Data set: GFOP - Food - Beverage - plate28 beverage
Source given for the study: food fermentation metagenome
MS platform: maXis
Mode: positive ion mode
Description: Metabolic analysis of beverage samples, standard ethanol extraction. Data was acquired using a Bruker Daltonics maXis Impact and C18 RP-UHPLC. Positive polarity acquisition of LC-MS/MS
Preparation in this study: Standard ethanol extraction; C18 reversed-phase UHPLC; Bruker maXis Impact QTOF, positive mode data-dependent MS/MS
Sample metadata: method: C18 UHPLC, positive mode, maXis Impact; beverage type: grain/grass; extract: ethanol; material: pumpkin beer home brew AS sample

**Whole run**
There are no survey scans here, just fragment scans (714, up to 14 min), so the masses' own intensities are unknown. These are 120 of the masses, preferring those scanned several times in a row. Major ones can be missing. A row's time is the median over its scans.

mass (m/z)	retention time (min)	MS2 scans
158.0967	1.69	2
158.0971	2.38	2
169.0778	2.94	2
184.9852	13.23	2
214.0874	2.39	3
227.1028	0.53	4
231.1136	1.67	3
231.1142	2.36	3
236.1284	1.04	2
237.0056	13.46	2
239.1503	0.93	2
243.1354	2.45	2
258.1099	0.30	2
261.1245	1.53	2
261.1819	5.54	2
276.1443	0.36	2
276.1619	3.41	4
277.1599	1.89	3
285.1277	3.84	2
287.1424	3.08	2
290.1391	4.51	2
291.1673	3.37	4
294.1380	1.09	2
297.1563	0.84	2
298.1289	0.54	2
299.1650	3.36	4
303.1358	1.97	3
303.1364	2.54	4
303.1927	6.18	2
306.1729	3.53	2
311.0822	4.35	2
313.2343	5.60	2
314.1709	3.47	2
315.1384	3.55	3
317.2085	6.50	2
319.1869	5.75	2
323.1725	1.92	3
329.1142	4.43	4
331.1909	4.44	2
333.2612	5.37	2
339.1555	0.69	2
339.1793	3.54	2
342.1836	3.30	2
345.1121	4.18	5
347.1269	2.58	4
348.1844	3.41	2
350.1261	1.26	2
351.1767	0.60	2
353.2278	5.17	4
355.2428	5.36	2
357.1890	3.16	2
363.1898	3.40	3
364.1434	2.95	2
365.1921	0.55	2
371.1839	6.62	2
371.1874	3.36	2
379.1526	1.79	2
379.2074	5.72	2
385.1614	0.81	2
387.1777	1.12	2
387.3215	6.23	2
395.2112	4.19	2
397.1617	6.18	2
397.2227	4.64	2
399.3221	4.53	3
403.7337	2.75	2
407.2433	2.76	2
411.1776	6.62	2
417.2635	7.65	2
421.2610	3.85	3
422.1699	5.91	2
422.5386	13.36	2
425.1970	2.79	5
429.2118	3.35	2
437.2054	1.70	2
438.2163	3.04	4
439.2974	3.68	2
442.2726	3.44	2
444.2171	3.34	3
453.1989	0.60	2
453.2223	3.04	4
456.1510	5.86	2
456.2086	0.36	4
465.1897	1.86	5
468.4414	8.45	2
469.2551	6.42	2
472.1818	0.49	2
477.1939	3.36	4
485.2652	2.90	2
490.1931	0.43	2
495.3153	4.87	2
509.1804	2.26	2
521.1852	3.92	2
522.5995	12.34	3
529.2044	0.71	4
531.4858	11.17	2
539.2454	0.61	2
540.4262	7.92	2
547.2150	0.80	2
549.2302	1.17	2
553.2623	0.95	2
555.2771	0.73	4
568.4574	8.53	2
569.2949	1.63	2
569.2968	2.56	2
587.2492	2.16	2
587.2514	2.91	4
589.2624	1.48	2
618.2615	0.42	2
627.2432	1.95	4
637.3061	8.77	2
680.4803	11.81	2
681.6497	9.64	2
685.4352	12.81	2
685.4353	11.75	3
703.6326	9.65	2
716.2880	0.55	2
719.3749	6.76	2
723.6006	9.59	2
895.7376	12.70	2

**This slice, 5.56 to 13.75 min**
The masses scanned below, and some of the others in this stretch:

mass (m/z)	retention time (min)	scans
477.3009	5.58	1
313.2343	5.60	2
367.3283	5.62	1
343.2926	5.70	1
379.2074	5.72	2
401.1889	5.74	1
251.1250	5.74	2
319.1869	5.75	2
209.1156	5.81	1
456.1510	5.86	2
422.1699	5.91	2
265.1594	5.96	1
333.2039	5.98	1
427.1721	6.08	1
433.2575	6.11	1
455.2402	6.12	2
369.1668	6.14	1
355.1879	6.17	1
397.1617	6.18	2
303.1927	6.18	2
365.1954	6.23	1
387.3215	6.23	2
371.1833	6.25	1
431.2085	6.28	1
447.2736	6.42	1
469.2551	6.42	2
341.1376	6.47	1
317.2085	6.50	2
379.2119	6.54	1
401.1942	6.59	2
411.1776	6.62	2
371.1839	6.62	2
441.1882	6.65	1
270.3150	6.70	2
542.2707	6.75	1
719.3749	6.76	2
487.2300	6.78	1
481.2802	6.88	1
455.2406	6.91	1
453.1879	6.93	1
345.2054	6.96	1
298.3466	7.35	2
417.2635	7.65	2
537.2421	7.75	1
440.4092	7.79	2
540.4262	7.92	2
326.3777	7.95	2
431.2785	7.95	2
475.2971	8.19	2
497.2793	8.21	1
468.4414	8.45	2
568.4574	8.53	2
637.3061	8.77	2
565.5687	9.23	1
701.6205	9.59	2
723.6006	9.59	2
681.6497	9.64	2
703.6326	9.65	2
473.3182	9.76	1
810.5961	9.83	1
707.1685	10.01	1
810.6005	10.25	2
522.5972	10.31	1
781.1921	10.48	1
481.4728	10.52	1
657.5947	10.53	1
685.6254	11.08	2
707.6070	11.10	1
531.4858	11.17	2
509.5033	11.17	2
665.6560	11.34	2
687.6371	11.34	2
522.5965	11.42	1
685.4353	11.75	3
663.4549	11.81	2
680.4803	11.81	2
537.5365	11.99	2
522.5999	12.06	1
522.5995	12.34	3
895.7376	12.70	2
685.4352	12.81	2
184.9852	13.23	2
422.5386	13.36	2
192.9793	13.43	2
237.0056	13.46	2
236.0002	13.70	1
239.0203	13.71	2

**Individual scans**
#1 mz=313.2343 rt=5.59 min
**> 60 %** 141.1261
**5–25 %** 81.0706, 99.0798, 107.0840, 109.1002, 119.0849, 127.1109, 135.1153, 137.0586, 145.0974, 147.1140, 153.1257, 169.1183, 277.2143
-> Precursor loses 2 H2O to 277.2143. By mass alone: 81.0706 C6H9+.

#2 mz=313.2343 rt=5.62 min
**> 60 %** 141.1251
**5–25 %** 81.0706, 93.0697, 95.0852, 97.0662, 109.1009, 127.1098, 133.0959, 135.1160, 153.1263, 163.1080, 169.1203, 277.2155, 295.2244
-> Precursor loses H2O to 295.2244. By mass alone: 109.1009 C8H13+, 95.0852 C7H11+, 93.0697 C7H9+, 81.0706 C6H9+.

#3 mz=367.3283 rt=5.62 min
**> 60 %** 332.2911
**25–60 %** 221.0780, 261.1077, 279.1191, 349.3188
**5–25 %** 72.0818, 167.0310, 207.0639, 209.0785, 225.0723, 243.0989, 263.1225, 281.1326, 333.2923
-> Precursor loses H2O to 349.3188, H2O + NH3 to 332.2911. By mass alone: 72.0818 C4H10N+.

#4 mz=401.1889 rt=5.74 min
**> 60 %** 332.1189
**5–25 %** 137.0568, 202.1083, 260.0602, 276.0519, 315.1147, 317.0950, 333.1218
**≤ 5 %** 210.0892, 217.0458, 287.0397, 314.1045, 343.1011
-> Tentative formulas, best first: C22H26FN2O4+ 0.89. Top candidate: [M+H]+ of C22H25FN2O4. Assuming C22H26FN2O4+: assigned product ions: 317.0950 C16H14FN2O4+, 315.1147 C17H16FN2O3+, 202.1083 C9H16NO4+, 137.0568 C3H9N2O4+.

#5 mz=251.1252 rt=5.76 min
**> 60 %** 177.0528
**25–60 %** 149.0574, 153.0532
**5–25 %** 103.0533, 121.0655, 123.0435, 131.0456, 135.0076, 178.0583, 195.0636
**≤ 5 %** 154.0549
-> Precursor loses C4H8 to 195.0636. Tentative formulas, best first: C12H20NaO4+ 0.09.

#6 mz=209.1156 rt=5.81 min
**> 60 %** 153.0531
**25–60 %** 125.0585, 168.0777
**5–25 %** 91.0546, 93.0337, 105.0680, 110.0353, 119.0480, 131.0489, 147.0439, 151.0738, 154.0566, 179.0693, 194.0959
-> Ion formula C12H17O3+; adduct and structure open.

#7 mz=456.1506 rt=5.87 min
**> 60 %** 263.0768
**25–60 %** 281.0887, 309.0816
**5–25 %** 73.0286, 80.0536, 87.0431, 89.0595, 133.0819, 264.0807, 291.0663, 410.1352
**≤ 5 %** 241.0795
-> By mass alone: 89.0595 C4H9O2+, 87.0431 C4H7O2+, 73.0286 C3H5O2+.

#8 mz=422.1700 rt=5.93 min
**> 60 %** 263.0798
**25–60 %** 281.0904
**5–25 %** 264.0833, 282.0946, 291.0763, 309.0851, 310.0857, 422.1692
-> Likely formula C23H23N3O5 ([M+H]+, ion C23H24N3O5+). Confidence 0.90. Likely class: Harmala alkaloids.
Candidates for C23H23N3O5 [M+H]+, with the chance of each: CC(C)CC(NC(=O)c1cc2c([nH]c3ccccc32)c(-c2ccc(CO)o2)n1)C(=O)O (in silico), p=11%; CCC(C)C(NC(=O)c1cc2c([nH]c3ccccc32)c(-c2ccc(CO)o2)n1)C(=O)O (in silico), p=8%; not listed, p=81%
Peak formulas, by exact mass: 422.1692 C23H24N3O5+ precursor; 309.0851 C17H13N2O4+; 291.0763 C17H11N2O3+; 281.0904 C16H13N2O3+; 263.0798 C16H11N2O2+

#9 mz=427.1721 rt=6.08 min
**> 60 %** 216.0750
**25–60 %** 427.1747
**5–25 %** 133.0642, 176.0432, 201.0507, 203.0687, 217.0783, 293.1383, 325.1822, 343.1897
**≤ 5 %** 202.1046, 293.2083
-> Likely formula C22H28O7 ([M+Na]+, ion C22H28NaO7+). Confidence 0.82.
Candidates for C22H28O7 [M+Na]+, with the chance of each: C=CCc1cc(OC)c(OC(C)C(O)c2cc(OC)c(O)c(OC)c2)c(OC)c1, p=17%; C=CCc1cc(OC)c(OC(C)C(O)c2cc(O)c(OC)c(OC)c2)c(OC)c1, p=12%; not listed, p=71%
Peak formulas, by exact mass: 427.1747 C22H28NaO7+ precursor; 325.1822 C21H25O3+; 293.1383 C16H21O5+; 216.0750 C11H13NaO3+•; 203.0687 C10H12NaO3+; 133.0642 C9H9O+

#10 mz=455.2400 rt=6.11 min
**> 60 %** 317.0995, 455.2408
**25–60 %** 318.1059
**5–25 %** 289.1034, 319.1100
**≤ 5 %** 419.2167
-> Tentative composition C25H36NaO6+. Confidence 0.59.
Peak formulas, by exact mass: 455.2408 C25H36NaO6+ precursor; 318.1059 C15H19NaO6+•; 317.0995 C15H18NaO6+; 289.1034 C14H18NaO5+

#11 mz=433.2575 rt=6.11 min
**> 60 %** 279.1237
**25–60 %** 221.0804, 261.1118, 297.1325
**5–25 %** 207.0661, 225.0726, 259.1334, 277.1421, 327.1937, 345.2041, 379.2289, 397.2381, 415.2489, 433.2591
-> Likely formula C25H36O6 ([M+H]+, ion C25H37O6+). Confidence 0.79.
Peak formulas, by exact mass: 433.2591 C25H37O6+ precursor; 415.2489 C25H35O5+; 397.2381 C25H33O4+; 379.2289 C25H31O3+; 345.2041 C21H29O4+; 327.1937 C21H27O3+; 297.1325 C15H21O6+; 279.1237 C15H19O5+; 277.1421 C16H21O4+; 261.1118 C15H17O4+; 259.1334 C16H19O3+; 221.0804 C12H13O4+; 207.0661 C11H11O4+

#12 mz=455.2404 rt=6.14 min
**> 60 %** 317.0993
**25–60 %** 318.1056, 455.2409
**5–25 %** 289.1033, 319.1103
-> Appears at about the same time as scan 11, and together they fit one molecule, C25H36O6, as [M+H]+ there and [M+Na]+ here. The ion is then C25H36NaO6+.
Peak formulas, by exact mass: 455.2409 C25H36NaO6+ precursor; 318.1056 C15H19NaO6+•; 317.0993 C15H18NaO6+; 289.1033 C14H18NaO5+

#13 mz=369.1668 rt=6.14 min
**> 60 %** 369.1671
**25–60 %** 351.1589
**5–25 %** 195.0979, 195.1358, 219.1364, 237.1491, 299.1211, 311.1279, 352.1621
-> Tentative composition C20H26NaO5+. Confidence 0.68.
Peak formulas, by exact mass: 369.1671 C20H26NaO5+ precursor; 351.1589 C20H24NaO4+; 237.1491 C14H21O3+; 195.1358 C10H20NaO2+; 195.0979 C9H16NaO3+

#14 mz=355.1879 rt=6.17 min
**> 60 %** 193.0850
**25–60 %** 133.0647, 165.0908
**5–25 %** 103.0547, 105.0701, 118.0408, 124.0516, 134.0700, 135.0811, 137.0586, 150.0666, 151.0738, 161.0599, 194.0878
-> Tentative composition C22H27O4+. This spectrum alone may not be enough to confirm it. Confidence 0.60.
Peak formulas, by exact mass: 193.0850 C11H13O3+; 165.0908 C10H13O2+; 161.0599 C10H9O2+; 150.0666 C9H10O2+•; 137.0586 C8H9O2+; 135.0811 C9H11O+; 133.0647 C9H9O+; 124.0516 C7H8O2+•; 118.0408 C8H6O+•; 105.0701 C8H9+; 103.0547 C8H7+

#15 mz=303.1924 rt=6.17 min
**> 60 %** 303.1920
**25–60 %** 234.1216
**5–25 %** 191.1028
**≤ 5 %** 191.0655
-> Likely formula C17H28O3 ([M+Na]+, ion C17H28NaO3+). A better scan would help confirm this. Confidence 0.78.
Peak formulas, by exact mass: 303.1920 C17H28NaO3+ precursor; 191.1028 C10H16NaO2+

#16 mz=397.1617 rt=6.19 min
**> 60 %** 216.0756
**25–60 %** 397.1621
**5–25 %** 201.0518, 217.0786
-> [M+Na]+, C21H26O6, C=CCc1cc(OC)c(OC(C)C(O)c2ccc(O)c(OC)c2)c(OC)c1, 4-[2-(2,6-dimethoxy-4-prop-2-enylphenoxy)-1-hydroxypropyl]-2-methoxyphenol [level 2]. Compound class: Lignans, neolignans and related compounds.
Peak formulas, by exact mass: 397.1621 C21H26NaO6+ precursor; 216.0756 C11H13NaO3+•; 201.0518 C10H10NaO3+

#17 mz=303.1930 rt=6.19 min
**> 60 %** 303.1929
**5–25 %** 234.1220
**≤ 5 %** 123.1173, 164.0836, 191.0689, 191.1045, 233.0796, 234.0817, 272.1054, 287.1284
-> Likely formula C17H28O3 ([M+Na]+, ion C17H28NaO3+). Confidence 0.82.
Peak formulas, by exact mass: 303.1929 C17H28NaO3+ precursor; 191.1045 C10H16NaO2+; 191.0689 C9H12NaO3+; 123.1173 C9H15+

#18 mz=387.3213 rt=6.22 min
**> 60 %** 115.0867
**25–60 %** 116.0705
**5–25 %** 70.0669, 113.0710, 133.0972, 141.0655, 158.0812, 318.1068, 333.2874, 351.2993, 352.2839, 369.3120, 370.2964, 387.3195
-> Tentatively 3-hydroxyhexadecanoyl ornithine, CCCCCCCCCCCCCC(O)CC(=O)NC(CCCN)C(=O)O or a related isomer (C21H42N2O4, [M+H]+). Confidence 0.59. Likely class: Carboxylic acids and derivatives.
Peak formulas, by exact mass: 387.3195 C21H43N2O4+ precursor; 370.2964 C21H40NO4+; 369.3120 C21H41N2O3+; 352.2839 C21H38NO3+; 351.2993 C21H39N2O2+; 158.0812 C7H12NO3+; 141.0655 C6H9N2O2+; 133.0972 C5H13N2O2+; 116.0705 C5H10NO2+; 115.0867 C5H11N2O+; 113.0710 C5H9N2O+

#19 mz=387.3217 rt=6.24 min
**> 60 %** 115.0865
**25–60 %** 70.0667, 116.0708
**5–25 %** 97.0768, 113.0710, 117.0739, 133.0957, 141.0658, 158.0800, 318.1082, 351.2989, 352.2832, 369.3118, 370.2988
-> Tentatively 3-hydroxyhexadecanoyl ornithine, CCCCCCCCCCCCCC(O)CC(=O)NC(CCCN)C(=O)O or a related isomer (C21H42N2O4, [M+H]+). Confidence 0.54. Likely class: Carboxylic acids and derivatives.
Peak formulas, by exact mass: 369.3118 C21H41N2O3+; 352.2832 C21H38NO3+; 351.2989 C21H39N2O2+; 141.0658 C6H9N2O2+; 116.0708 C5H10NO2+; 115.0865 C5H11N2O+; 113.0710 C5H9N2O+; 97.0768 C5H9N2+

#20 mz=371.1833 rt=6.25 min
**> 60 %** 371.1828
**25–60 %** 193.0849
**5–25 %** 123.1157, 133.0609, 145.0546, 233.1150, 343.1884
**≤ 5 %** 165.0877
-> Tentative composition C20H28NaO5+. Confidence 0.80.
Peak formulas, by exact mass: 371.1828 C20H28NaO5+ precursor; 343.1884 C19H28NaO4+; 233.1150 C12H18NaO3+; 165.0877 C8H14NaO2+; 123.1157 C9H15+

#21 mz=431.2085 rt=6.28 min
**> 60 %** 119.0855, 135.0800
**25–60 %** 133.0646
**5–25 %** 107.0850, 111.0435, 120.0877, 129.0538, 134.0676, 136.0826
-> Tentative composition C24H31O7+. Confidence 0.66.
Peak formulas, by exact mass: 135.0800 C9H11O+; 133.0646 C9H9O+; 129.0538 C6H9O3+; 119.0855 C9H11+; 111.0435 C6H7O2+; 107.0850 C8H11+

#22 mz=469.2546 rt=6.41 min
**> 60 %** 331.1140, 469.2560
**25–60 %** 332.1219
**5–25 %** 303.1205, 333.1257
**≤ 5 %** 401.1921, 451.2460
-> Likely formula C26H38O6 ([M+Na]+, ion C26H38NaO6+). Confidence 0.94.
Peak formulas, by exact mass: 469.2560 C26H38NaO6+ precursor; 451.2460 C26H36NaO5+; 401.1921 C21H30NaO6+; 332.1219 C16H21NaO6+•; 331.1140 C16H20NaO6+; 303.1205 C15H20NaO5+

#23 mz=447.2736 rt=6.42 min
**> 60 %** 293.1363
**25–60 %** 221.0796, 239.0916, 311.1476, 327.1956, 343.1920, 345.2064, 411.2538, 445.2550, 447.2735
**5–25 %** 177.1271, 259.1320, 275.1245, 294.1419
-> Comes out with scan 22, and together they fit one molecule, C26H38O6, as [M+Na]+ there and [M+H]+ here. That would make the ion C26H39O6+.
Peak formulas, by exact mass: 447.2735 C26H39O6+ precursor; 411.2538 C26H35O4+; 345.2064 C21H29O4+; 343.1920 C21H27O4+; 327.1956 C21H27O3+; 311.1476 C16H23O6+; 293.1363 C16H21O5+; 259.1320 C16H19O3+; 239.0916 C12H15O5+; 221.0796 C12H13O4+; 177.1271 C12H17O+

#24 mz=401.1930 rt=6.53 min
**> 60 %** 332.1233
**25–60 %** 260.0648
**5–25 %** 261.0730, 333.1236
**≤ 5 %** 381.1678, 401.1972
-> Likely formula C21H30O6 ([M+Na]+, ion C21H30NaO6+). Confidence 0.85.
Peak formulas, by exact mass: 401.1972 C21H30NaO6+ precursor; 332.1233 C16H21NaO6+•; 261.0730 C12H14NaO5+; 260.0648 C12H13NaO5+•

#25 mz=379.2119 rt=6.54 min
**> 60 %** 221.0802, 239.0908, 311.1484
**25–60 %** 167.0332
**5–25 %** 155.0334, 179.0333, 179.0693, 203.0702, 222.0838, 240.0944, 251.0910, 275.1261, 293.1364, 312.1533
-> Appears at about the same time as scan 24, and the two masses fit one molecule, C21H30O6, as [M+Na]+ there and [M+H]+ here. So this ion is probably C21H31O6+.
Peak formulas, by exact mass: 311.1484 C16H23O6+; 293.1364 C16H21O5+; 275.1261 C16H19O4+; 251.0910 C13H15O5+; 239.0908 C12H15O5+; 221.0802 C12H13O4+; 203.0702 C12H11O3+; 179.0693 C10H11O3+; 179.0333 C9H7O4+; 167.0332 C8H7O4+; 155.0334 C7H7O4+

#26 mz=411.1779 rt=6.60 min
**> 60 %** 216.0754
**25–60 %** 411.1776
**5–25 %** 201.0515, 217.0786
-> Likely formula C22H28O6 ([M+Na]+, ion C22H28NaO6+). Confidence 0.98.
Peak formulas, by exact mass: 411.1776 C22H28NaO6+ precursor; 216.0754 C11H13NaO3+•; 201.0515 C10H10NaO3+

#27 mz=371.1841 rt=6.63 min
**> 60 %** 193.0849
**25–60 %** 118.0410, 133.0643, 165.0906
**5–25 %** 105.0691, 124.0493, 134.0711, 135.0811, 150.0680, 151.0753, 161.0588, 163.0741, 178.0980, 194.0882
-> [M+H-H2O]+ of C22H28O6; best candidate, uncertain: C=CCc1cc(OC)c(OC(C)C(O)c2ccc(OC)c(OC)c2)c(OC)c1. Confidence 0.56.
Candidates for C22H28O6 [M+H-H2O]+, with the chance of each: C=CCc1cc(OC)c(OC(C)C(O)c2ccc(OC)c(OC)c2)c(OC)c1, p=56%; C=CCc1cc(OC)c(OC(C)C(OC)c2ccc(O)c(OC)c2)c(OC)c1, p=11%; not listed, p=33%
Peak formulas, by exact mass: 193.0849 C11H13O3+; 178.0980 C11H14O2+•; 165.0906 C10H13O2+; 161.0588 C10H9O2+; 151.0753 C9H11O2+; 150.0680 C9H10O2+•; 135.0811 C9H11O+; 133.0643 C9H9O+; 118.0410 C8H6O+•; 105.0691 C8H9+

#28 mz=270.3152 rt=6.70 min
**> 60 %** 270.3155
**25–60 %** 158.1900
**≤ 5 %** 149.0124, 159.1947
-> Ion formula C18H40N+; adduct and structure open. Confidence 1.00. Likely class: Organonitrogen compounds.
Peak formulas, by exact mass: 270.3155 C18H40N+ precursor; 158.1900 C10H24N+

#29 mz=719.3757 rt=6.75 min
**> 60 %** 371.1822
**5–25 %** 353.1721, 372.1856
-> Tentative composition C40H56NaO10+. Confidence 0.88. Likely class: Prenol lipids.
Peak formulas, by exact mass: 353.1721 C20H26NaO4+

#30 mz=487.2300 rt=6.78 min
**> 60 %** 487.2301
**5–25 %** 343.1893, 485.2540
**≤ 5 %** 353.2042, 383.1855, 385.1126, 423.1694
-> Tentative composition C25H36NaO8+.

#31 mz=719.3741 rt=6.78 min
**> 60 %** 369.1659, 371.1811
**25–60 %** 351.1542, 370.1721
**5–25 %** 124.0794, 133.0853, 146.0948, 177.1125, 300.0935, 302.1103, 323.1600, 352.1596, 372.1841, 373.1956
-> Tentative composition C40H56NaO10+. A better scan would help confirm this. Confidence 0.86.
Peak formulas, by exact mass: 351.1542 C20H24NaO4+; 323.1600 C19H24NaO3+

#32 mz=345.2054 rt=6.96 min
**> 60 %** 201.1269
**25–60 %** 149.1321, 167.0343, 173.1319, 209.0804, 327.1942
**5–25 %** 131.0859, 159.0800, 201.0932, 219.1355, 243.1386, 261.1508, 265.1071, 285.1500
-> Likely formula C21H28O4 ([M+H]+, ion C21H29O4+). Confidence 0.78.
Peak formulas, by exact mass: 327.1942 C21H27O3+; 285.1500 C18H21O3+; 243.1386 C16H19O2+; 209.0804 C11H13O4+; 201.1269 C14H17O+; 173.1319 C13H17+; 167.0343 C8H7O4+; 159.0800 C11H11O+; 149.1321 C11H17+; 131.0859 C10H11+

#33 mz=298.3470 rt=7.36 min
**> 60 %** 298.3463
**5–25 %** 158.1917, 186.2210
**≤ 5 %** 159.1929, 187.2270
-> Tentative composition C20H44N+. This spectrum alone may not be enough to confirm it. Confidence 0.56.
Peak formulas, by exact mass: 298.3463 C20H44N+ precursor; 186.2210 C12H28N+

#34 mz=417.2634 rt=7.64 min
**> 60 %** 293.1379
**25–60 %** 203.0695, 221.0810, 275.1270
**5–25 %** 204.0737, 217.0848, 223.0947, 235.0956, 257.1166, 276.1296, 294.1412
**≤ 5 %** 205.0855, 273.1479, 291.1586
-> [M+H]+ of C25H36O5; best candidate, uncertain: Colupox a, CC(C)=CCC1(CC=C(C)C)C(=O)C(C(=O)C(C)C)=C2OC(C(C)(C)O)CC2=C1O. Confidence 0.54.
Candidates for C25H36O5 [M+H]+, with the chance of each: Colupox a, CC(C)=CCC1(CC=C(C)C)C(=O)C(C(=O)C(C)C)=C2OC(C(C)(C)O)CC2=C1O, p=54%; CC(C)=CCC1=C2OC(C(C)(C)O)CC2(CC=C(C)C)C(=O)C(C(=O)C(C)C)=C1O, p=7%; Colupox b, CC(C)=CCC12CC(C(C)C)OC1=C(CC1OC1(C)C)C(O)=C(C(=O)C(C)C)C2=O, p=3%; not listed, p=36%
Peak formulas, by exact mass: 293.1379 C16H21O5+; 291.1586 C17H23O4+; 275.1270 C16H19O4+; 273.1479 C17H21O3+; 257.1166 C16H17O3+; 235.0956 C13H15O4+; 221.0810 C12H13O4+; 217.0848 C13H13O3+; 205.0855 C12H13O3+; 203.0695 C12H11O3+

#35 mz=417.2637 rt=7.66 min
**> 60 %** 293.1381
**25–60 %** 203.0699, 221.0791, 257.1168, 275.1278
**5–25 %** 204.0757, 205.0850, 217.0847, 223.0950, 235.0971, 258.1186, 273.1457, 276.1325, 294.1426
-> [M+H]+ of C25H36O5; best candidate, uncertain: Colupox a, CC(C)=CCC1(CC=C(C)C)C(=O)C(C(=O)C(C)C)=C2OC(C(C)(C)O)CC2=C1O. Confidence 0.54.
Candidates for C25H36O5 [M+H]+, with the chance of each: Colupox a, CC(C)=CCC1(CC=C(C)C)C(=O)C(C(=O)C(C)C)=C2OC(C(C)(C)O)CC2=C1O, p=54%; CC(C)=CCC1=C2OC(C(C)(C)O)CC2(CC=C(C)C)C(=O)C(C(=O)C(C)C)=C1O, p=7%; Colupox b, CC(C)=CCC12CC(C(C)C)OC1=C(CC1OC1(C)C)C(O)=C(C(=O)C(C)C)C2=O, p=3%; not listed, p=36%
Peak formulas, by exact mass: 293.1381 C16H21O5+; 275.1278 C16H19O4+; 257.1168 C16H17O3+; 235.0971 C13H15O4+; 223.0950 C12H15O4+; 217.0847 C13H13O3+; 205.0850 C12H13O3+; 203.0699 C12H11O3+

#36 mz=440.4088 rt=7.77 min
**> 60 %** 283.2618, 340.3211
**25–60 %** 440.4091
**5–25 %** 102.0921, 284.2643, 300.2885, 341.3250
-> Likely formula C27H53NO3 ([M+H]+, ion C27H54NO3+). Confidence 0.97. Likely class: Fatty Acyls.
Candidates for C27H53NO3 [M+H]+, with the chance of each: CCCCCCCCCCCCCCCC(=O)OCCN1C(C)(C)CC(O)CC1(C)C (in silico), p=21%; not listed, p=79%
Peak formulas, by exact mass: 440.4091 C27H54NO3+ precursor; 340.3211 C21H42NO2+; 300.2885 C18H38NO2+; 283.2618 C18H35O2+; 102.0921 C5H12NO+

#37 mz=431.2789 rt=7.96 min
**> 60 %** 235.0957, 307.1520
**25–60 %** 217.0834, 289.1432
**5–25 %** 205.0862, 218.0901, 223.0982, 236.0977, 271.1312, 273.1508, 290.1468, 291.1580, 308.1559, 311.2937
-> Likely formula C26H38O5 ([M+H]+, ion C26H39O5+). Confidence 0.94.
Candidates for C26H38O5 [M+H]+, with the chance of each: Lupulone C, CC(C)=CCC1(CC=C(C)C)C(=O)C(C(=O)CC(C)C)=C2OC(C(C)(C)O)CC2=C1O, p=31%; CCC(C)C(=O)C1=C(O)C(CC=C(C)C)=C2OC(C(C)(C)O)CC2(CC=C(C)C)C1=O (in silico), p=7%; CCC(C)C(=O)C1=C2OC(C(C)(C)O)CC2=C(O)C(CC=C(C)C)(CC=C(C)C)C1=O, p=5%; not listed, p=57%
Peak formulas, by exact mass: 307.1520 C17H23O5+; 291.1580 C17H23O4+; 289.1432 C17H21O4+; 271.1312 C17H19O3+; 235.0957 C13H15O4+; 223.0982 C12H15O4+; 205.0862 C12H13O3+

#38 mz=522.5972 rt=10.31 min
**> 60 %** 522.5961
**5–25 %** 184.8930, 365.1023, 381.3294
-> Ion formula C36H76N+; adduct and structure open.

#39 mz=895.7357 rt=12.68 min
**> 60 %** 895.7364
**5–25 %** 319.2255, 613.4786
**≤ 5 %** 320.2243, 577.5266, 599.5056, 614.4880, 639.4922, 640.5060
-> Tentative composition C55H100NaO7+.
Peak formulas, by exact mass: 895.7364 C55H100NaO7+ precursor; 640.5060 C39H69NaO5+•; 639.4922 C39H68NaO5+

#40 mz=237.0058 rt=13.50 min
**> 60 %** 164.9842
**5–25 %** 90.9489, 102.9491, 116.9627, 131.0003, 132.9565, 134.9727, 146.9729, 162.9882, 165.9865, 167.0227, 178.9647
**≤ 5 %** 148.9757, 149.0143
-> Likely inorganic or metal-containing ion. Confidence 0.80.

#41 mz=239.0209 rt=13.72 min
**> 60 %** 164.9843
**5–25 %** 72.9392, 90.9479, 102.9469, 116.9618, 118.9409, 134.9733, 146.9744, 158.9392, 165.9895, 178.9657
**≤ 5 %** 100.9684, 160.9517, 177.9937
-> Likely inorganic or metal-containing ion. Confidence 0.80.

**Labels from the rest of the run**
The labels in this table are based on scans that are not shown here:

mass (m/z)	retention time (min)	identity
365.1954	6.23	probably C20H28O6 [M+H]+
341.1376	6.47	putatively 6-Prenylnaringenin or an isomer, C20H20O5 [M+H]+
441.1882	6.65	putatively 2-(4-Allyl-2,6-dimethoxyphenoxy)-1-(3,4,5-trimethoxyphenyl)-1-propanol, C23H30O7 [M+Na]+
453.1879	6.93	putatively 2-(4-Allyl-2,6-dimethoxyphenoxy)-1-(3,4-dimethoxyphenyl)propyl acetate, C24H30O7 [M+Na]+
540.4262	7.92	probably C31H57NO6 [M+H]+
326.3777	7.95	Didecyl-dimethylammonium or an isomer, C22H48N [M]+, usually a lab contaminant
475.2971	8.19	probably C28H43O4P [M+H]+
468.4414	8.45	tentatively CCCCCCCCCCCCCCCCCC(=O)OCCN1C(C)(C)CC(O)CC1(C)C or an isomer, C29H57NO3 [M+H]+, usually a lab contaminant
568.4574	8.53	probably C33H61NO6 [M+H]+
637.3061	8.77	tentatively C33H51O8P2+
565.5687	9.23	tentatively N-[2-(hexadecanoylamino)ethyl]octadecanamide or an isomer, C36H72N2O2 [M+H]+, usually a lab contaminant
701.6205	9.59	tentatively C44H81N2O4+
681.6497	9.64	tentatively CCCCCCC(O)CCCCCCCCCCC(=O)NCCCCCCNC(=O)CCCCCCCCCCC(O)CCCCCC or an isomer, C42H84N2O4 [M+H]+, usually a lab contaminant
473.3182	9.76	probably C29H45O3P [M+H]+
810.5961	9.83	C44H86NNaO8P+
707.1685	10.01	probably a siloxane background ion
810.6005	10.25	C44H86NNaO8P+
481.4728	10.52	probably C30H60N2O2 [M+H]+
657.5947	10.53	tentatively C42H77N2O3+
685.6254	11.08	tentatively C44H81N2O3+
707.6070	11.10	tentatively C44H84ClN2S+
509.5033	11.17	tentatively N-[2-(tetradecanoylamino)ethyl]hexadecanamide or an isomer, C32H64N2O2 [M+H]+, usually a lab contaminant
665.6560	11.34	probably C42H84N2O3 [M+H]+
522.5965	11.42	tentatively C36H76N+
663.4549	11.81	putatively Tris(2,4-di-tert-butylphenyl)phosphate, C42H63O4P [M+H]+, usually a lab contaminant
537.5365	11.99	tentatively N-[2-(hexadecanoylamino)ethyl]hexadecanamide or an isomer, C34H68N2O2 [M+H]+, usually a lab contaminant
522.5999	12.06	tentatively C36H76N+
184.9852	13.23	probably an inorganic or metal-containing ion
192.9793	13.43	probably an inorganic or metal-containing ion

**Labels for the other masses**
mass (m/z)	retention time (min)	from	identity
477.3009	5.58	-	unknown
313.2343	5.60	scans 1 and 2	unknown
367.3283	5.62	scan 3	unknown
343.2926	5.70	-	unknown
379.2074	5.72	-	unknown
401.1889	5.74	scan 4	unknown
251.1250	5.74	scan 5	unknown
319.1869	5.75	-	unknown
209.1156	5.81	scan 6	probably C12H17O3+
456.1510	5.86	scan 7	unknown
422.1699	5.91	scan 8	probably C23H23N3O5 [M+H]+
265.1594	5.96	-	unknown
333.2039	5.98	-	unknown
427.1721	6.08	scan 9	probably C22H28O7 [M+Na]+
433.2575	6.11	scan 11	probably C25H36O6 [M+H]+
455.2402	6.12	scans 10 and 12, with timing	probably [M+Na]+ of the molecule that gives 433.2575 (C25H36O6)
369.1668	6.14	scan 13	tentatively C20H26NaO5+
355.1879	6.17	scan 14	tentatively C22H27O4+
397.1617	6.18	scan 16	putatively 4-[2-(2,6-dimethoxy-4-prop-2-enylphenoxy)-1-hydroxypropyl]-2-methoxyphenol, C21H26O6 [M+Na]+
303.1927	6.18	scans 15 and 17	probably C17H28O3 [M+Na]+
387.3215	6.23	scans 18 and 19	tentatively 3-hydroxyhexadecanoyl ornithine or an isomer, C21H42N2O4 [M+H]+
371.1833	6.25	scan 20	tentatively C20H28NaO5+
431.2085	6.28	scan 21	tentatively C24H31O7+
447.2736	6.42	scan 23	probably C26H38O6 [M+H]+
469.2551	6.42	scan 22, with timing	probably [M+Na]+ of the molecule that gives 447.2736 (C26H38O6)
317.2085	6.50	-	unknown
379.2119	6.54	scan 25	probably C21H30O6 [M+H]+
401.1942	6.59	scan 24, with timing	probably [M+Na]+ of the molecule that gives 379.2119 (C21H30O6)
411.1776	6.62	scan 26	probably C22H28O6 [M+Na]+
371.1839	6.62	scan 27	tentatively C=CCc1cc(OC)c(OC(C)C(O)c2ccc(OC)c(OC)c2)c(OC)c1, C22H28O6 [M+H-H2O]+
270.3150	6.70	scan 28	C18H40N+
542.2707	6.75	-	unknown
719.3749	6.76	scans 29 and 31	tentatively C40H56NaO10+
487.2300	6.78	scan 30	tentatively C25H36NaO8+
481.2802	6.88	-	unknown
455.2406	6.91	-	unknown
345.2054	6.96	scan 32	probably C21H28O4 [M+H]+
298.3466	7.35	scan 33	tentatively C20H44N+
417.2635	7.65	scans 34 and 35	tentatively Colupox a, C25H36O5 [M+H]+
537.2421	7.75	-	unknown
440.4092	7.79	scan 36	probably C27H53NO3 [M+H]+
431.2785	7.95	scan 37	probably C26H38O5 [M+H]+
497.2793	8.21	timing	probably [M+Na]+ of the molecule that gives 475.2971 (C28H43O4P)
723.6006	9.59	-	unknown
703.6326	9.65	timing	probably [M+Na]+ of the molecule that gives 681.6497 (C42H84N2O4), usually a lab contaminant
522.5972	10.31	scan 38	probably C36H76N+
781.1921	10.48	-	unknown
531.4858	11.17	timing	probably [M+Na]+ of the molecule that gives 509.5033 (C32H64N2O2), usually a lab contaminant
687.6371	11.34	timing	probably [M+Na]+ of the molecule that gives 665.6560 (C42H84N2O3)
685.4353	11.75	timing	probably [M+Na]+ of the molecule that gives 663.4549 (putatively Tris(2,4-di-tert-butylphenyl)phosphate), usually a lab contaminant
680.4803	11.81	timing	probably [M+NH4]+ of the molecule that gives 663.4549 (putatively Tris(2,4-di-tert-butylphenyl)phosphate), usually a lab contaminant
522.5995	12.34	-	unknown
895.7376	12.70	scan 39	tentatively C55H100NaO7+
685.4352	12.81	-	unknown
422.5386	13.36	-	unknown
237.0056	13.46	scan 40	probably an inorganic or metal-containing ion
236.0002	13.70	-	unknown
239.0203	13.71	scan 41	probably an inorganic or metal-containing ion

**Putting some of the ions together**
- At 6.11 min, 2 masses probably come from one molecule, C25H36O6: 433.2575 [M+H]+ and 455.2402 [M+Na]+.
- At 6.42 min, 2 masses probably come from one molecule, C26H38O6: 447.2736 [M+H]+ and 469.2551 [M+Na]+.
- At 6.54 min, 2 masses probably come from one molecule, C21H30O6: 379.2119 [M+H]+ and 401.1942 [M+Na]+.
- At 8.19 min, 2 masses probably come from one molecule, C28H43O4P: 475.2971 [M+H]+ and 497.2793 [M+Na]+.
- At 9.64 min, 2 masses probably come from one molecule, tentatively CCCCCCC(O)CCCCCCCCCCC(=O)NCCCCCCNC(=O)CCCCCCCCCCC(O)CCCCCC or an isomer (C42H84N2O4), usually a lab contaminant: 681.6497 [M+H]+ and 703.6326 [M+Na]+.
- At 11.17 min, 2 masses probably come from one molecule, tentatively N-[2-(tetradecanoylamino)ethyl]hexadecanamide or an isomer (C32H64N2O2), usually a lab contaminant: 509.5033 [M+H]+ and 531.4858 [M+Na]+.
- At 11.34 min, 2 masses probably come from one molecule, C42H84N2O3: 665.6560 [M+H]+ and 687.6371 [M+Na]+.
- At 11.81 min, 3 masses probably come from one molecule, putatively Tris(2,4-di-tert-butylphenyl)phosphate (C42H63O4P), usually a lab contaminant: 663.4549 [M+H]+, 685.4353 [M+Na]+ and 680.4803 [M+NH4]+.